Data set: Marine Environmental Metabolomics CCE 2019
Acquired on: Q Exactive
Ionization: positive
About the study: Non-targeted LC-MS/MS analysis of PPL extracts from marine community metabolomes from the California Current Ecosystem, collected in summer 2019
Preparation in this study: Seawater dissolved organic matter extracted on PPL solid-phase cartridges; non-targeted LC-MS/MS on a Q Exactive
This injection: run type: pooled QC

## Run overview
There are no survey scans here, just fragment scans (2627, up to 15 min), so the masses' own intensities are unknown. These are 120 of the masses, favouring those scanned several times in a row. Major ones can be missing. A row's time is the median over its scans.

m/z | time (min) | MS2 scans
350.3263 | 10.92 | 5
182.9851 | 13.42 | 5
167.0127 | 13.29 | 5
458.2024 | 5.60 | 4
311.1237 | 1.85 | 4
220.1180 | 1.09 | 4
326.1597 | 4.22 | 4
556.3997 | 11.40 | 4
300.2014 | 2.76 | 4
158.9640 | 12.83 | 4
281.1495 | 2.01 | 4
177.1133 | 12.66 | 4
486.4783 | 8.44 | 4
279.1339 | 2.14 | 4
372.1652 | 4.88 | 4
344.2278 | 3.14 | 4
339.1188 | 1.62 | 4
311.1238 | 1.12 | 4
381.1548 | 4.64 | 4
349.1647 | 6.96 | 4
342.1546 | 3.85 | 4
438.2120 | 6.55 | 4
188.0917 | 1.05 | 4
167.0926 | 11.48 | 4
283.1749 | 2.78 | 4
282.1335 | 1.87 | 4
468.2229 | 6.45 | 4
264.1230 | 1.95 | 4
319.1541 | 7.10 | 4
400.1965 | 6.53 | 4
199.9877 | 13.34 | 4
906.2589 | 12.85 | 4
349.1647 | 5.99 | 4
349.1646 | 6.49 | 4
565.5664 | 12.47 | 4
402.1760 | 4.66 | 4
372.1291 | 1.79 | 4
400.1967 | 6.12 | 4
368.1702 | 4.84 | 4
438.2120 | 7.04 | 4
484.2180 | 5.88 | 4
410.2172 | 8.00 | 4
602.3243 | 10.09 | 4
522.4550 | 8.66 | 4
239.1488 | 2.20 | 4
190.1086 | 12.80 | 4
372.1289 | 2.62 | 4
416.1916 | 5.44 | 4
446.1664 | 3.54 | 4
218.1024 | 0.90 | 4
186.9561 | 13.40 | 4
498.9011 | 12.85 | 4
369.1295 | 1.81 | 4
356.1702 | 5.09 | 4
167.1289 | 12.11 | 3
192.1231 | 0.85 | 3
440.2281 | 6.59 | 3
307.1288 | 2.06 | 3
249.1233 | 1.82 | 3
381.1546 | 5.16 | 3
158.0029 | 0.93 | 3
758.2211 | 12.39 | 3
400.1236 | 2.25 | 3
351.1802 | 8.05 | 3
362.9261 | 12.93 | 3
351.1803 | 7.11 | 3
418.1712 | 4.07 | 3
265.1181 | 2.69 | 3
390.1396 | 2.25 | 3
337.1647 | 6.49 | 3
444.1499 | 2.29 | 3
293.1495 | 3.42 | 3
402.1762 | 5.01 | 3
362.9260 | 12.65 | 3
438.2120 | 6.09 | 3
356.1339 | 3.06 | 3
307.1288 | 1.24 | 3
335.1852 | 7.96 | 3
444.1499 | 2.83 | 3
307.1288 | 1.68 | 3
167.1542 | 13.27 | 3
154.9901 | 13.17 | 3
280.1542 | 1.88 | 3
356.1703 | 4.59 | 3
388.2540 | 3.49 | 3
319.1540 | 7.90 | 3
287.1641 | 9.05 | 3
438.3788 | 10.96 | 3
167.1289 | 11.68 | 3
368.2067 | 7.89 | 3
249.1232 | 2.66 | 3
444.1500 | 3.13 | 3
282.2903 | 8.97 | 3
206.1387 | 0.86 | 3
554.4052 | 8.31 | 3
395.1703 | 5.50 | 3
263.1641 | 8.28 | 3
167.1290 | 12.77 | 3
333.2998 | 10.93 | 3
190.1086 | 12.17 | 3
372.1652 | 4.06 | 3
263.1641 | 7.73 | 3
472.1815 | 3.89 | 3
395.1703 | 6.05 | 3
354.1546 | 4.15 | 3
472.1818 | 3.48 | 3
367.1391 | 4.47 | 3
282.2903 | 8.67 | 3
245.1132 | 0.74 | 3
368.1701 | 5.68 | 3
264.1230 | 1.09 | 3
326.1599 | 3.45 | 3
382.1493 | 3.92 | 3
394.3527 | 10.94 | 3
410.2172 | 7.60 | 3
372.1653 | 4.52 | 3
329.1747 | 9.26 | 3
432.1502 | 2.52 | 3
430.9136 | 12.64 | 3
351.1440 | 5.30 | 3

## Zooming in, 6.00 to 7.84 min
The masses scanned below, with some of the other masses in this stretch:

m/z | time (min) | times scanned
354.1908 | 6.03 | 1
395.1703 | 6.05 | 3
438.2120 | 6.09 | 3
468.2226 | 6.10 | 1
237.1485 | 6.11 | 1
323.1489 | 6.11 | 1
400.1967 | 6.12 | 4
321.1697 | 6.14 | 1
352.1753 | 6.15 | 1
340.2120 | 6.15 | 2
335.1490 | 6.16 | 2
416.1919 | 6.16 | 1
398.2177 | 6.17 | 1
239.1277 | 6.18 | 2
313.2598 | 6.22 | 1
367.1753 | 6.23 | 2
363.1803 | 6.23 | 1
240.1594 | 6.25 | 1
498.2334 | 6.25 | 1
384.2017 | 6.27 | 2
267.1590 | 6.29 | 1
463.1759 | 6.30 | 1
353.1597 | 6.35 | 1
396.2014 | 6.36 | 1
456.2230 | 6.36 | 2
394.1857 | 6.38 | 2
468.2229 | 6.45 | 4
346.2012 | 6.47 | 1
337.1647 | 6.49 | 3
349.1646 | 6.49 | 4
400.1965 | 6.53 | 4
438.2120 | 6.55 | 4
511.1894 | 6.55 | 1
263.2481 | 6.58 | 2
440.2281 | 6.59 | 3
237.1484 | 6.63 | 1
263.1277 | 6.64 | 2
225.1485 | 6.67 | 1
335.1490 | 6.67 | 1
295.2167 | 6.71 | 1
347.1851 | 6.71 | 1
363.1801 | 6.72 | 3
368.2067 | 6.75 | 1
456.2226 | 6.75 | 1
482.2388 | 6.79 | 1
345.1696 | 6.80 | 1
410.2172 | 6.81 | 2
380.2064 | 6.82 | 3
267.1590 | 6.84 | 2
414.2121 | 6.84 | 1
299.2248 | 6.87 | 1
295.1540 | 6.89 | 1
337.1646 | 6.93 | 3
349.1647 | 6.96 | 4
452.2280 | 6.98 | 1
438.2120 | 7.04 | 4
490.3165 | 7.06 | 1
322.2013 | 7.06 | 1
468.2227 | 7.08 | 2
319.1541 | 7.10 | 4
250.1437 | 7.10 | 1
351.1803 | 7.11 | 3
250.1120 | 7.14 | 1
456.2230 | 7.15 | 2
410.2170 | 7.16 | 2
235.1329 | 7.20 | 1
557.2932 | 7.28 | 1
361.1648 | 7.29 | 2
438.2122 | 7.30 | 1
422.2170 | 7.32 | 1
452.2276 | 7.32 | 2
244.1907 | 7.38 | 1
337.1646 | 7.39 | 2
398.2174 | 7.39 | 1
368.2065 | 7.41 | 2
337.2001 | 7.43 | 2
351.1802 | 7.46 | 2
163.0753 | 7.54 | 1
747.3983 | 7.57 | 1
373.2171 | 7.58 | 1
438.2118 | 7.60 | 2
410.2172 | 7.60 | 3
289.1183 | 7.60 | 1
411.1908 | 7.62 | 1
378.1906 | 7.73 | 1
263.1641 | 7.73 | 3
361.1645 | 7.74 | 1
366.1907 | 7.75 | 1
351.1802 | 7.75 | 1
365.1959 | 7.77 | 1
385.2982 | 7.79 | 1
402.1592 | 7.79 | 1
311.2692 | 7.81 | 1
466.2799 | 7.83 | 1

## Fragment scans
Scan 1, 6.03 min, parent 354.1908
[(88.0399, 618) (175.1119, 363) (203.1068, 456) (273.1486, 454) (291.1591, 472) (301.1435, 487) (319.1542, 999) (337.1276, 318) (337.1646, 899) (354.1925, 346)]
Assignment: Composition C18H28NO6+; not identified further.
Peak assignments: 175.1119 = C12H15O+ loss of C6H13NO5; 203.1068 = C13H15O2+ loss of C5H13NO4; 273.1486 = C17H21O3+; 291.1591 = C17H23O4+ loss of CH5NO2; 301.1435 = C18H21O4+ loss of 2 H2O + NH3; 319.1542 = C18H23O5+ loss of H2O + NH3; 354.1925 = precursor

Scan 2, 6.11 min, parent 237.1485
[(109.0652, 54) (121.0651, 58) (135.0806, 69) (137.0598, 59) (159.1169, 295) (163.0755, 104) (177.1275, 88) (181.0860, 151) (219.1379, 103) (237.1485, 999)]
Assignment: Likely formula C14H20O3 ([M+H]+, ion C14H21O3+).
Peak assignments: 109.0652 = C7H9O+ loss of C7H12O2; 121.0651 = C8H9O+ loss of C6H12O2; 135.0806 = C9H11O+ loss of C5H10O2; 137.0598 = C8H9O2+ loss of C6H12O; 159.1169 = C12H15+ loss of C2H6O3; 163.0755 = C10H11O2+ loss of C4H10O; 177.1275 = C12H17O+ loss of C2H4O2; 181.0860 = C10H13O3+ loss of C4H8; 219.1379 = C14H19O2+ loss of H2O; 237.1485 = precursor

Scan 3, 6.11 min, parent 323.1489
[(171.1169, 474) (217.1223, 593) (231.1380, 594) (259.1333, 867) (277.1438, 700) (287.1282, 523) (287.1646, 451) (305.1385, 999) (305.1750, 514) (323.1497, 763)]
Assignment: Composition C17H23O6+; not identified further.
Peak assignments: 171.1169 = C13H15+ loss of C4H8O6; 217.1223 = C14H17O2+ loss of C3H6O4; 231.1380 = C15H19O2+ loss of C2H4O4; 259.1333 = C16H19O3+ loss of CH2O2 + H2O; 277.1438 = C16H21O4+ loss of CH2O2; 287.1282 = C17H19O4+ loss of 2 H2O; 305.1385 = C17H21O5+ loss of H2O; 323.1497 = precursor

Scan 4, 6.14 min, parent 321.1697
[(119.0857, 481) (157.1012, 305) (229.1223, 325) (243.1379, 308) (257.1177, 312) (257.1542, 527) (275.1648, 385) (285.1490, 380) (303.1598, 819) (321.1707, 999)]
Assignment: The ion is best explained as C18H25O5+.
Peak assignments: 119.0857 = C9H11+; 157.1012 = C12H13+ loss of C6H12O5; 229.1223 = C15H17O2+ loss of C3H8O3; 243.1379 = C16H19O2+ loss of C2H6O3; 257.1177 = C16H17O3+; 257.1542 = C17H21O2+ loss of CH2O2 + H2O; 275.1648 = C17H23O3+ loss of CH2O2; 285.1490 = C18H21O3+ loss of 2 H2O; 303.1598 = C18H23O4+ loss of H2O; 321.1707 = precursor

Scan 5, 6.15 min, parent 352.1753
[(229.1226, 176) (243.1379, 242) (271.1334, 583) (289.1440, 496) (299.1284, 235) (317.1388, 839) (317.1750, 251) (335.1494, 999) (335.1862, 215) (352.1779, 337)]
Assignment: Likely formula C18H22O6 ([M+NH4]+, ion C18H26NO6+).
Peak assignments: 229.1226 = C15H17O2+ loss of C3H9NO4; 243.1379 = C16H19O2+ loss of C2H7NO4; 271.1334 = C17H19O3+; 289.1440 = C17H21O4+ loss of CH5NO2; 299.1284 = C18H19O4+ loss of 2 H2O + NH3; 317.1388 = C18H21O5+ loss of H2O + NH3; 335.1494 = C18H23O6+ loss of NH3; 352.1779 = precursor

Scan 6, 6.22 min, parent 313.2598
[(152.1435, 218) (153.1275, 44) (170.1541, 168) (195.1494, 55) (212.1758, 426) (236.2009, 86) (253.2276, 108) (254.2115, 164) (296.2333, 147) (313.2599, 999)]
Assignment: Likely formula C16H32N4O2 ([M+H]+, ion C16H33N4O2+).
Peak assignments: 152.1435 = C10H18N+ loss of C6H15N3O2; 153.1275 = C10H17O+ loss of C6H16N4O; 170.1541 = C10H20NO+ loss of C6H13N3O; 195.1494 = C11H19N2O+ loss of C5H14N2O; 212.1758 = C11H22N3O+ loss of C5H11NO; 236.2009 = C15H26NO+ loss of CH7N3O; 253.2276 = C15H29N2O+ loss of CH4N2O; 254.2115 = C15H28NO2+ loss of CH5N3; 296.2333 = C16H30N3O2+ loss of NH3; 313.2599 = precursor

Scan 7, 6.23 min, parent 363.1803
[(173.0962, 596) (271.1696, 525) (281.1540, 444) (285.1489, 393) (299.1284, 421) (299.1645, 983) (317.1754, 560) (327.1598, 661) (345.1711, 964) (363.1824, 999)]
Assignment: Composition C20H27O6+; not identified further.
Peak assignments: 173.0962 = C12H13O+ loss of C8H14O5; 271.1696 = C18H23O2+ loss of C2H4O4; 281.1540 = C19H21O2+; 285.1489 = C18H21O3+ loss of C2H6O3; 299.1284 = C18H19O4+; 299.1645 = C19H23O3+ loss of CH2O2 + H2O; 317.1754 = C19H25O4+ loss of CH2O2; 327.1598 = C20H23O4+ loss of 2 H2O; 345.1711 = C20H25O5+ loss of H2O; 363.1824 = precursor

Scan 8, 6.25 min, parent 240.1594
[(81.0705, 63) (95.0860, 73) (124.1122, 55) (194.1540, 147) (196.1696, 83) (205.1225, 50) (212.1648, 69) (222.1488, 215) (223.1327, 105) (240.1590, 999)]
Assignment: Composition C13H22NO3+; not identified further.
Peak assignments: 81.0705 = C6H9+ loss of C7H13NO3; 95.0860 = C7H11+ loss of C6H11NO3; 124.1122 = C8H14N+ loss of C5H8O3; 194.1540 = C12H20NO+ loss of CH2O2; 196.1696 = C12H22NO+ loss of CO2; 205.1225 = C13H17O2+ loss of H2O + NH3; 212.1648 = C12H22NO2+ loss of CO; 222.1488 = C13H20NO2+ loss of H2O; 223.1327 = C13H19O3+ loss of NH3; 240.1590 = precursor

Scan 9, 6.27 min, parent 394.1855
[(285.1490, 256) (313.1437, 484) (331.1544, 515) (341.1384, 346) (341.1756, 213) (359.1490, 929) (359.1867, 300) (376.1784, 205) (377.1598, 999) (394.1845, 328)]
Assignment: Likely formula C20H24O7 ([M+NH4]+, ion C20H28NO7+).
Peak assignments: 285.1490 = C18H21O3+ loss of C2H7NO4; 313.1437 = C19H21O4+; 331.1544 = C19H23O5+ loss of CH5NO2; 377.1598 = C20H25O7+ loss of NH3; 394.1845 = precursor

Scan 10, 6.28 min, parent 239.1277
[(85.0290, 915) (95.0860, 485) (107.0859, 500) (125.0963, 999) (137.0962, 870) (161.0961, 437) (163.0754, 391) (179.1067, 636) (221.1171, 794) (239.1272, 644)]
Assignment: Likely formula C13H18O4 ([M+H]+, ion C13H19O4+).
Peak assignments: 85.0290 = C4H5O2+ loss of C9H14O2; 95.0860 = C7H11+ loss of C6H8O4; 107.0859 = C8H11+ loss of C5H8O4; 125.0963 = C8H13O+ loss of C5H6O3; 137.0962 = C9H13O+ loss of C4H6O3; 161.0961 = C11H13O+ loss of C2H6O3; 163.0754 = C10H11O2+ loss of C3H8O2; 179.1067 = C11H15O2+ loss of C2H4O2; 221.1171 = C13H17O3+ loss of H2O; 239.1272 = precursor

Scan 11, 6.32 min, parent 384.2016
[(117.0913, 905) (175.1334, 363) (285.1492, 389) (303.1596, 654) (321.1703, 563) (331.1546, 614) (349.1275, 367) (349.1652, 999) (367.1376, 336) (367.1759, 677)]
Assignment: Likely formula C19H26O7 ([M+NH4]+, ion C19H30NO7+).
Peak assignments: 117.0913 = C6H13O2+; 175.1334 = C9H19O3+; 285.1492 = C18H21O3+; 303.1596 = C18H23O4+; 321.1703 = C18H25O5+ loss of CH5NO2; 331.1546 = C19H23O5+ loss of 2 H2O + NH3; 349.1652 = C19H25O6+ loss of H2O + NH3; 367.1759 = C19H27O7+ loss of NH3

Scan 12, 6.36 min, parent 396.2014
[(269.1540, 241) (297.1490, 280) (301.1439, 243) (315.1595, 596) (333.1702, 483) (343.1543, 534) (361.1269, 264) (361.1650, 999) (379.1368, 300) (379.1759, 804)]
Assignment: Likely formula C20H26O7 ([M+NH4]+, ion C20H30NO7+).
Peak assignments: 269.1540 = C18H21O2+; 297.1490 = C19H21O3+; 301.1439 = C18H21O4+; 315.1595 = C19H23O4+; 333.1702 = C19H25O5+ loss of CH5NO2; 343.1543 = C20H23O5+ loss of 2 H2O + NH3; 361.1650 = C20H25O6+ loss of H2O + NH3; 379.1759 = C20H27O7+ loss of NH3

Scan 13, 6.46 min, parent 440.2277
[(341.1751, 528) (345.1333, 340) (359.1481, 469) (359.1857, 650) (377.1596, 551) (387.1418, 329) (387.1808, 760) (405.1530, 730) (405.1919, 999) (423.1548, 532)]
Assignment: Likely formula C22H30O8 ([M+NH4]+, ion C22H34NO8+).
Peak assignments: 341.1751 = C21H25O4+; 359.1857 = C21H27O5+; 377.1596 = C20H25O7+; 387.1808 = C22H27O6+ loss of 2 H2O + NH3; 405.1919 = C22H29O7+ loss of H2O + NH3

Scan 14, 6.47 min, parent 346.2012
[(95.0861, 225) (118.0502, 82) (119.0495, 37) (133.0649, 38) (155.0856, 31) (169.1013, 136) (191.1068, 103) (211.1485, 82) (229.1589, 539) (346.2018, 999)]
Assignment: Composition C20H28NO4+; not identified further.
Peak assignments: 95.0861 = C7H11+; 118.0502 = C4H8NO3+; 119.0495 = C8H7O+; 133.0649 = C9H9O+; 155.0856 = C12H11+ loss of C8H17NO4; 169.1013 = C13H13+ loss of C7H15NO4; 191.1068 = C12H15O2+ loss of C8H13NO2; 211.1485 = C16H19+ loss of C4H9NO4; 229.1589 = C16H21O+ loss of C4H7NO3; 346.2018 = precursor

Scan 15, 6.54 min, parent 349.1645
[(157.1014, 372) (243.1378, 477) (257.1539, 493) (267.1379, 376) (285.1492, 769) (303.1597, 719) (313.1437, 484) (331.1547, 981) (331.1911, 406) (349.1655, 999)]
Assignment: Composition C19H25O6+; not identified further.
Peak assignments: 157.1014 = C12H13+ loss of C7H12O6; 243.1378 = C16H19O2+ loss of C3H6O4; 257.1539 = C17H21O2+ loss of C2H4O4; 267.1379 = C18H19O2+; 285.1492 = C18H21O3+ loss of CH2O2 + H2O; 303.1597 = C18H23O4+ loss of CH2O2; 313.1437 = C19H21O4+ loss of 2 H2O; 331.1547 = C19H23O5+ loss of H2O; 349.1655 = precursor

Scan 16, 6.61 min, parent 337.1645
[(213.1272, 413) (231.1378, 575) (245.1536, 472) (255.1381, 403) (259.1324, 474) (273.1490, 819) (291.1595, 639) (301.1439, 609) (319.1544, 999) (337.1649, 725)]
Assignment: Likely formula C18H24O6 ([M+H]+, ion C18H25O6+).
Peak assignments: 213.1272 = C15H17O+ loss of C3H8O5; 245.1536 = C16H21O2+ loss of C2H4O4; 255.1381 = C17H19O2+; 273.1490 = C17H21O3+ loss of CH2O2 + H2O; 291.1595 = C17H23O4+ loss of CH2O2; 301.1439 = C18H21O4+ loss of 2 H2O; 319.1544 = C18H23O5+ loss of H2O; 337.1649 = precursor

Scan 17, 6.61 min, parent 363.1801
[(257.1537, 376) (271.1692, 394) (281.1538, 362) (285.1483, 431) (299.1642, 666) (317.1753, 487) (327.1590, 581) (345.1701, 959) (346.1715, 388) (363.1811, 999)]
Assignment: Likely formula C20H26O6 ([M+H]+, ion C20H27O6+).
Peak assignments: 257.1537 = C17H21O2+ loss of C3H6O4; 271.1692 = C18H23O2+ loss of C2H4O4; 281.1538 = C19H21O2+; 317.1753 = C19H25O4+ loss of CH2O2; 345.1701 = C20H25O5+ loss of H2O; 363.1811 = precursor

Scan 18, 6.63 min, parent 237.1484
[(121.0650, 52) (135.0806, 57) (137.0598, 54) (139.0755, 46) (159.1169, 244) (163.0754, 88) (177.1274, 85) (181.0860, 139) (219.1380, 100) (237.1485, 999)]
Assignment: Likely formula C14H20O3 ([M+H]+, ion C14H21O3+).
Peak assignments: 121.0650 = C8H9O+ loss of C6H12O2; 135.0806 = C9H11O+ loss of C5H10O2; 137.0598 = C8H9O2+ loss of C6H12O; 139.0755 = C8H11O2+ loss of C6H10O; 159.1169 = C12H15+ loss of C2H6O3; 163.0754 = C10H11O2+ loss of C4H10O; 177.1274 = C12H17O+ loss of C2H4O2; 181.0860 = C10H13O3+ loss of C4H8; 219.1380 = C14H19O2+ loss of H2O; 237.1485 = precursor

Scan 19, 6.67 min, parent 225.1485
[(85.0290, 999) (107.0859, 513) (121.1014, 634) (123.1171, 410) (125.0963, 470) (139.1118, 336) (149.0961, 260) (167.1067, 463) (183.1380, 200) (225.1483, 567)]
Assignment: Composition C13H21O3+; not identified further.
Peak assignments: 85.0290 = C4H5O2+ loss of C9H16O; 107.0859 = C8H11+ loss of C5H10O3; 121.1014 = C9H13+ loss of C4H8O3; 123.1171 = C9H15+ loss of C4H6O3; 125.0963 = C8H13O+ loss of C5H8O2; 139.1118 = C9H15O+ loss of C4H6O2; 149.0961 = C10H13O+ loss of C3H8O2; 167.1067 = C10H15O2+ loss of C3H6O; 183.1380 = C11H19O2+ loss of C2H2O; 225.1483 = precursor

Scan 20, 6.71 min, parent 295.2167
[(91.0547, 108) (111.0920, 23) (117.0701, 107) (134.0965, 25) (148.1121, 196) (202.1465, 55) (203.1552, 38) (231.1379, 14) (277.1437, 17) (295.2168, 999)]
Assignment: Composition C20H27N2+; not identified further.
Peak assignments: 91.0547 = C7H7+; 111.0920 = C6H11N2+ loss of C14H16; 117.0701 = C9H9+ loss of C11H18N2; 134.0965 = C9H12N+ loss of C11H15N; 148.1121 = C10H14N+ loss of C10H13N; 202.1465 = C13H18N2+•; 203.1552 = C13H19N2+ loss of C7H8; 295.2168 = precursor

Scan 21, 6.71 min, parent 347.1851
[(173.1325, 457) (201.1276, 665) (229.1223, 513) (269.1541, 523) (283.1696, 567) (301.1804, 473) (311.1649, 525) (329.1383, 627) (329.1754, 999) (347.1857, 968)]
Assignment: Composition C20H27O5+; not identified further.
Peak assignments: 173.1325 = C13H17+ loss of C7H10O5; 201.1276 = C14H17O+ loss of C6H10O4; 229.1223 = C15H17O2+ loss of C5H10O3; 269.1541 = C18H21O2+ loss of C2H6O3; 283.1696 = C19H23O2+ loss of CH2O2 + H2O; 301.1804 = C19H25O3+ loss of CH2O2; 311.1649 = C20H23O3+ loss of 2 H2O; 329.1754 = C20H25O4+ loss of H2O; 347.1857 = precursor

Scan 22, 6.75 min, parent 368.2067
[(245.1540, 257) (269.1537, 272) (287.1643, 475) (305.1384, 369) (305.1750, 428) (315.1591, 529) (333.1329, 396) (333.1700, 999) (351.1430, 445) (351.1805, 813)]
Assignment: Likely formula C19H26O6 ([M+NH4]+, ion C19H30NO6+).
Peak assignments: 245.1540 = C16H21O2+ loss of C3H9NO4; 269.1537 = C18H21O2+; 287.1643 = C18H23O3+; 305.1750 = C18H25O4+ loss of CH5NO2; 333.1700 = C19H25O5+ loss of H2O + NH3; 351.1805 = C19H27O6+ loss of NH3

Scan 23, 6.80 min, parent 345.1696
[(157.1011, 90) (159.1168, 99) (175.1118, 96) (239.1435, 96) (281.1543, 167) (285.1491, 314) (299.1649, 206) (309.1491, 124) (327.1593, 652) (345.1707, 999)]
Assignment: Composition C20H25O5+; not identified further.
Peak assignments: 157.1011 = C12H13+ loss of C8H12O5; 159.1168 = C12H15+ loss of C8H10O5; 175.1118 = C12H15O+ loss of C8H10O4; 239.1435 = C17H19O+ loss of C3H6O4; 281.1543 = C19H21O2+ loss of CH2O2 + H2O; 285.1491 = C18H21O3+ loss of C2H4O2; 299.1649 = C19H23O3+ loss of CH2O2; 309.1491 = C20H21O3+ loss of 2 H2O; 327.1593 = C20H23O4+ loss of H2O; 345.1707 = precursor

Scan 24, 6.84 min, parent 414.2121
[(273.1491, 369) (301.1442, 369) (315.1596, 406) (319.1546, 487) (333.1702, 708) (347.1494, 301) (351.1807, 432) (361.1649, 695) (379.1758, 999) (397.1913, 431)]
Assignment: Likely formula C20H28O8 ([M+NH4]+, ion C20H32NO8+).
Peak assignments: 273.1491 = C17H21O3+; 301.1442 = C18H21O4+; 315.1596 = C19H23O4+; 319.1546 = C18H23O5+; 333.1702 = C19H25O5+; 347.1494 = C19H23O6+; 351.1807 = C19H27O6+ loss of CH5NO2; 361.1649 = C20H25O6+ loss of 2 H2O + NH3; 379.1758 = C20H27O7+ loss of H2O + NH3

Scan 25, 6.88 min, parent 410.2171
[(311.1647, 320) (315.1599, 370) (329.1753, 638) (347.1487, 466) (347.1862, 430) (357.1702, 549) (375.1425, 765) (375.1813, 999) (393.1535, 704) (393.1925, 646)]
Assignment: Composition C21H32NO7+; not identified further.
Peak assignments: 311.1647 = C20H23O3+; 315.1599 = C19H23O4+; 329.1753 = C20H25O4+; 347.1862 = C20H27O5+ loss of CH5NO2; 357.1702 = C21H25O5+ loss of 2 H2O + NH3; 375.1813 = C21H27O6+ loss of H2O + NH3; 393.1925 = C21H29O7+ loss of NH3

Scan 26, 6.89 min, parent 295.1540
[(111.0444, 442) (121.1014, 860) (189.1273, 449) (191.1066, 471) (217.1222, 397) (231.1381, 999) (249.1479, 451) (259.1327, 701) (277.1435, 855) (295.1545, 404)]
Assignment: Likely formula C16H22O5 ([M+H]+, ion C16H23O5+).
Peak assignments: 111.0444 = C6H7O2+ loss of C10H16O3; 121.1014 = C9H13+ loss of C7H10O5; 189.1273 = C13H17O+ loss of C3H6O4; 191.1066 = C12H15O2+ loss of C4H8O3; 217.1222 = C14H17O2+ loss of C2H6O3; 231.1381 = C15H19O2+ loss of CH2O2 + H2O; 277.1435 = C16H21O4+ loss of H2O; 295.1545 = precursor

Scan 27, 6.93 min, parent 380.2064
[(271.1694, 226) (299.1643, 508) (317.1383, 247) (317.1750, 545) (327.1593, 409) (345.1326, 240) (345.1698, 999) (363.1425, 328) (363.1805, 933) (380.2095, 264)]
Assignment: Likely formula C20H26O6 ([M+NH4]+, ion C20H30NO6+).
Peak assignments: 271.1694 = C18H23O2+ loss of C2H7NO4; 299.1643 = C19H23O3+; 317.1750 = C19H25O4+ loss of CH5NO2; 327.1593 = C20H23O4+ loss of 2 H2O + NH3; 345.1698 = C20H25O5+ loss of H2O + NH3; 363.1805 = C20H27O6+ loss of NH3; 380.2095 = precursor

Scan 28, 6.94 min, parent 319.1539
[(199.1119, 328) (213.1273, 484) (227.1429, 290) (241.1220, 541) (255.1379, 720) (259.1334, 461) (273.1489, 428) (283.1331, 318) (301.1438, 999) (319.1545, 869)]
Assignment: Composition C18H23O5+; not identified further. May be an in-source fragment.
Peak assignments: 199.1119 = C14H15O+ loss of C4H8O4; 213.1273 = C15H17O+ loss of C3H6O4; 227.1429 = C16H19O+ loss of C2H4O4; 255.1379 = C17H19O2+ loss of CH2O2 + H2O; 259.1334 = C16H19O3+ loss of C2H4O2; 273.1489 = C17H21O3+ loss of CH2O2; 283.1331 = C18H19O3+ loss of 2 H2O; 301.1438 = C18H21O4+ loss of H2O; 319.1545 = precursor

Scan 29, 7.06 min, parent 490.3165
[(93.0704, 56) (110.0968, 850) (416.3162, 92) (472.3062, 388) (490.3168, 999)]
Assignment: Composition C28H44NO6+; not identified further.
Peak assignments: 93.0704 = C7H9+; 110.0968 = C7H12N+; 416.3162 = C26H42NO3+ loss of C2H2O3; 472.3062 = C28H42NO5+ loss of H2O; 490.3168 = precursor

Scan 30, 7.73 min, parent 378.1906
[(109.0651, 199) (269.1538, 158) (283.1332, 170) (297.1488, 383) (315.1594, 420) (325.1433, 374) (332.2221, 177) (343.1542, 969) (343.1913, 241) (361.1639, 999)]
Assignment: Likely formula C20H24O6 ([M+NH4]+, ion C20H28NO6+).
Peak assignments: 109.0651 = C7H9O+; 269.1538 = C18H21O2+ loss of C2H7NO4; 283.1332 = C18H19O3+; 297.1488 = C19H21O3+; 315.1594 = C19H23O4+ loss of CH5NO2; 343.1542 = C20H23O5+ loss of H2O + NH3

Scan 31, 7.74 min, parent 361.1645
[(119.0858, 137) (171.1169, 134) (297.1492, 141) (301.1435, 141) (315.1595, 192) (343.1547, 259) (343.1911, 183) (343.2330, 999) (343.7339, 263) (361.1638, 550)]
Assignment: Appears at about the same time as scan 30, and together they fit one molecule, C20H24O6, as [M+NH4]+ there and [M+H]+ here. The ion is then C20H25O6+.

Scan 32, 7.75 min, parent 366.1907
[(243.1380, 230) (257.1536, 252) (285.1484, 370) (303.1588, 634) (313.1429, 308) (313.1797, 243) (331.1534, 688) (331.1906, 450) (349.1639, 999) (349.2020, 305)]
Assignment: Likely formula C19H24O6 ([M+NH4]+, ion C19H28NO6+).

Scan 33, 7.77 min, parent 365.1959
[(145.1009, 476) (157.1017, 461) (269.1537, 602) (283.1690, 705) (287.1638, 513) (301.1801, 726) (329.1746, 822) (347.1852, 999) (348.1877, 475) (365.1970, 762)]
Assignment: Likely formula C20H28O6 ([M+H]+, ion C20H29O6+).
Peak assignments: 157.1017 = C12H13+; 269.1537 = C18H21O2+; 301.1801 = C19H25O3+ loss of CH2O2 + H2O; 365.1970 = precursor

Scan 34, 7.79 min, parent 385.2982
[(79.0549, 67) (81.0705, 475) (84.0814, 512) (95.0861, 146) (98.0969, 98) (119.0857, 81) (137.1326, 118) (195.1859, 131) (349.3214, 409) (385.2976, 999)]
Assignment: By mass alone: 137.1326 C10H17+, 119.0857 C9H11+, 98.0969 C6H12N+, 95.0861 C7H11+, 84.0814 C5H10N+, 81.0705 C6H9+, 79.0549 C6H7+. Often a marker: 84.0814 (lysine or pipecolate immonium); isomers are possible.

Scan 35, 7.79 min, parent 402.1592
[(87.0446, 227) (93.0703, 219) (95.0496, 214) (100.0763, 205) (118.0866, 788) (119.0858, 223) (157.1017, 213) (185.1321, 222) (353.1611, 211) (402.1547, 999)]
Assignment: By mass alone: 157.1017 C12H13+, 119.0858 C9H11+, 118.0866 C5H12NO2+, 100.0763 C5H10NO+, 95.0496 C6H7O+, 93.0703 C7H9+, 87.0446 C4H7O2+.

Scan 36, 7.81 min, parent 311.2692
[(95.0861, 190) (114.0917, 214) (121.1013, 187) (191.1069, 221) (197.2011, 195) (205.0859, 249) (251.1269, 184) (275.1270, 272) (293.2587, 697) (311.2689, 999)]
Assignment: Ion formula probably C18H35N2O2+. This scan alone may not settle the call.

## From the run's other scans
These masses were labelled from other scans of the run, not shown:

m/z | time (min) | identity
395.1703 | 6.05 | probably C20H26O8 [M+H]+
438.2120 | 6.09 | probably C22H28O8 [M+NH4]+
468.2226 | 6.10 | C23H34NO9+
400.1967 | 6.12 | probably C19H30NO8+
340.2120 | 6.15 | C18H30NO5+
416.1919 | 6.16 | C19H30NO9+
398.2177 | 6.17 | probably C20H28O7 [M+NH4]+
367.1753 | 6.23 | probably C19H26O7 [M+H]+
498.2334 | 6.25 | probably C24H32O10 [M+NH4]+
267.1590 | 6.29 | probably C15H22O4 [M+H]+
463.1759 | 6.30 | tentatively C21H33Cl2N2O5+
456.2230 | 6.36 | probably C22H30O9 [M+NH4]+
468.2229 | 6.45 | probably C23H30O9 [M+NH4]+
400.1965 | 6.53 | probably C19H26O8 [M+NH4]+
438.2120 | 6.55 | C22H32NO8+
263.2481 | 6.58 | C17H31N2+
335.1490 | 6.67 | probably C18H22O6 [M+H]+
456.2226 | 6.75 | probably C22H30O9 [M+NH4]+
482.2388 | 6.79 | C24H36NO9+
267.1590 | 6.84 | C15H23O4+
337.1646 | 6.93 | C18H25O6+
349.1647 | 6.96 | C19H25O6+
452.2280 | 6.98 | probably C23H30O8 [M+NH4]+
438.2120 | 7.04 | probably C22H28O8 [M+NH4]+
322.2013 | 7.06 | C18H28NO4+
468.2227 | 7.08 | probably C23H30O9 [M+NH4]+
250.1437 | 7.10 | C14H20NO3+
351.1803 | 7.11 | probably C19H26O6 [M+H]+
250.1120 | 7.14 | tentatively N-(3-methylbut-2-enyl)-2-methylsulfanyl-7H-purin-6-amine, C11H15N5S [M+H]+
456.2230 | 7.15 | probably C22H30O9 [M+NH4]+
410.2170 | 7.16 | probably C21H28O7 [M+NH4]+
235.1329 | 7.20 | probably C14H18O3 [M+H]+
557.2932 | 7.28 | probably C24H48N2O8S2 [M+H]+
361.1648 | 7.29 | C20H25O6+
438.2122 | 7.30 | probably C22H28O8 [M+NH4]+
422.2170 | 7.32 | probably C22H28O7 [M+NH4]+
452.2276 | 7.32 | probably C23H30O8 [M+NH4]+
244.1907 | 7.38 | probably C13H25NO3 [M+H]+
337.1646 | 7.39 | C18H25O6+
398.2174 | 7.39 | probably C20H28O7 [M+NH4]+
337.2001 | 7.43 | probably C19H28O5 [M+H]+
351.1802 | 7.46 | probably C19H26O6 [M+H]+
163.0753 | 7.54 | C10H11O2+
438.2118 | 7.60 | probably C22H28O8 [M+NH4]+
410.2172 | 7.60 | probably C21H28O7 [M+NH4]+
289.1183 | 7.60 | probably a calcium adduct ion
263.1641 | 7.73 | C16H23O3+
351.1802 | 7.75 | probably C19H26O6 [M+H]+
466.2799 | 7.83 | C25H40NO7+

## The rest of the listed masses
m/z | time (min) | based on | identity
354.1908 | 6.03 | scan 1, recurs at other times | C18H28NO6+ (perhaps background, or a peak's tail)
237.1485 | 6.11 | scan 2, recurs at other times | probably C14H20O3 [M+H]+ (perhaps background, or a peak's tail)
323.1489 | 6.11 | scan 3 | C17H23O6+
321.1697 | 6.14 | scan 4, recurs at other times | C18H25O5+ (perhaps background, or a peak's tail)
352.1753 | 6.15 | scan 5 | probably C18H22O6 [M+NH4]+
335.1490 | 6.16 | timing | probably [M+H]+ of the molecule that gives 352.1753 (C18H22O6)
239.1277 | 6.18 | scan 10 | probably C13H18O4 [M+H]+
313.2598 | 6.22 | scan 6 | probably C16H32N4O2 [M+H]+
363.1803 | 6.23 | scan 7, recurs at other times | C20H27O6+ (perhaps background, or a peak's tail)
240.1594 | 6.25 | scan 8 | C13H22NO3+
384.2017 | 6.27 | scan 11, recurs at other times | probably C19H26O7 [M+NH4]+ (perhaps background, or a peak's tail)
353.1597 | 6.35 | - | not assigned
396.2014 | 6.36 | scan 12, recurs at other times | probably C20H26O7 [M+NH4]+ (perhaps background, or a peak's tail)
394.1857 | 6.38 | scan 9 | probably C20H24O7 [M+NH4]+
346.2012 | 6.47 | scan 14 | C20H28NO4+
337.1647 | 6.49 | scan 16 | probably C18H24O6 [M+H]+
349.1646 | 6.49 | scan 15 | C19H25O6+
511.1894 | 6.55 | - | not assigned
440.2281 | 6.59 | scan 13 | probably C22H30O8 [M+NH4]+
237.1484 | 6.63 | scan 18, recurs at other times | probably C14H20O3 [M+H]+ (perhaps background, or a peak's tail)
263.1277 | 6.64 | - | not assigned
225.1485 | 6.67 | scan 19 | C13H21O3+
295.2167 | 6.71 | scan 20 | C20H27N2+
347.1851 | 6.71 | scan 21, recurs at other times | C20H27O5+ (perhaps background, or a peak's tail)
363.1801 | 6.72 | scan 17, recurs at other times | probably C20H26O6 [M+H]+ (perhaps background, or a peak's tail)
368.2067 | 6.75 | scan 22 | probably C19H26O6 [M+NH4]+
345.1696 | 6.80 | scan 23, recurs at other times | C20H25O5+ (perhaps background, or a peak's tail)
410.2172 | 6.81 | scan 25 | C21H32NO7+
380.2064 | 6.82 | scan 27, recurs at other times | probably C20H26O6 [M+NH4]+ (perhaps background, or a peak's tail)
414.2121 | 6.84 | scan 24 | probably C20H28O8 [M+NH4]+
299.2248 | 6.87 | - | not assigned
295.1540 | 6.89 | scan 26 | probably C16H22O5 [M+H]+
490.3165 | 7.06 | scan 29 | C28H44NO6+
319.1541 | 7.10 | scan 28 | C18H23O5+
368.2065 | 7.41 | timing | probably [M+NH4]+ of the molecule that gives 351.1802 (C19H26O6)
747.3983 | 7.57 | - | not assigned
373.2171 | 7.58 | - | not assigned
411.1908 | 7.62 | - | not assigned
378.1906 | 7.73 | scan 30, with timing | probably [M+NH4]+ of the molecule that gives 361.1645 (C20H24O6)
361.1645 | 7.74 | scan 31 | probably C20H24O6 [M+H]+
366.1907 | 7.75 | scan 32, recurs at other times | probably C19H24O6 [M+NH4]+ (perhaps background, or a peak's tail)
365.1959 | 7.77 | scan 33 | probably C20H28O6 [M+H]+
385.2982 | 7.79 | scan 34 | not assigned
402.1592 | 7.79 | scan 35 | not assigned
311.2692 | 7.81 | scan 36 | tentatively C18H35N2O2+

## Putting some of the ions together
- At 6.15 min, 2 masses probably come from one molecule, C18H22O6: 352.1753 [M+NH4]+ and 335.1490 [M+H]+.
- At 7.46 min, 2 masses probably come from one molecule, C19H26O6: 351.1802 [M+H]+ and 368.2065 [M+NH4]+.
- At 7.74 min, 2 masses probably come from one molecule, C20H24O6: 361.1645 [M+H]+ and 378.1906 [M+NH4]+.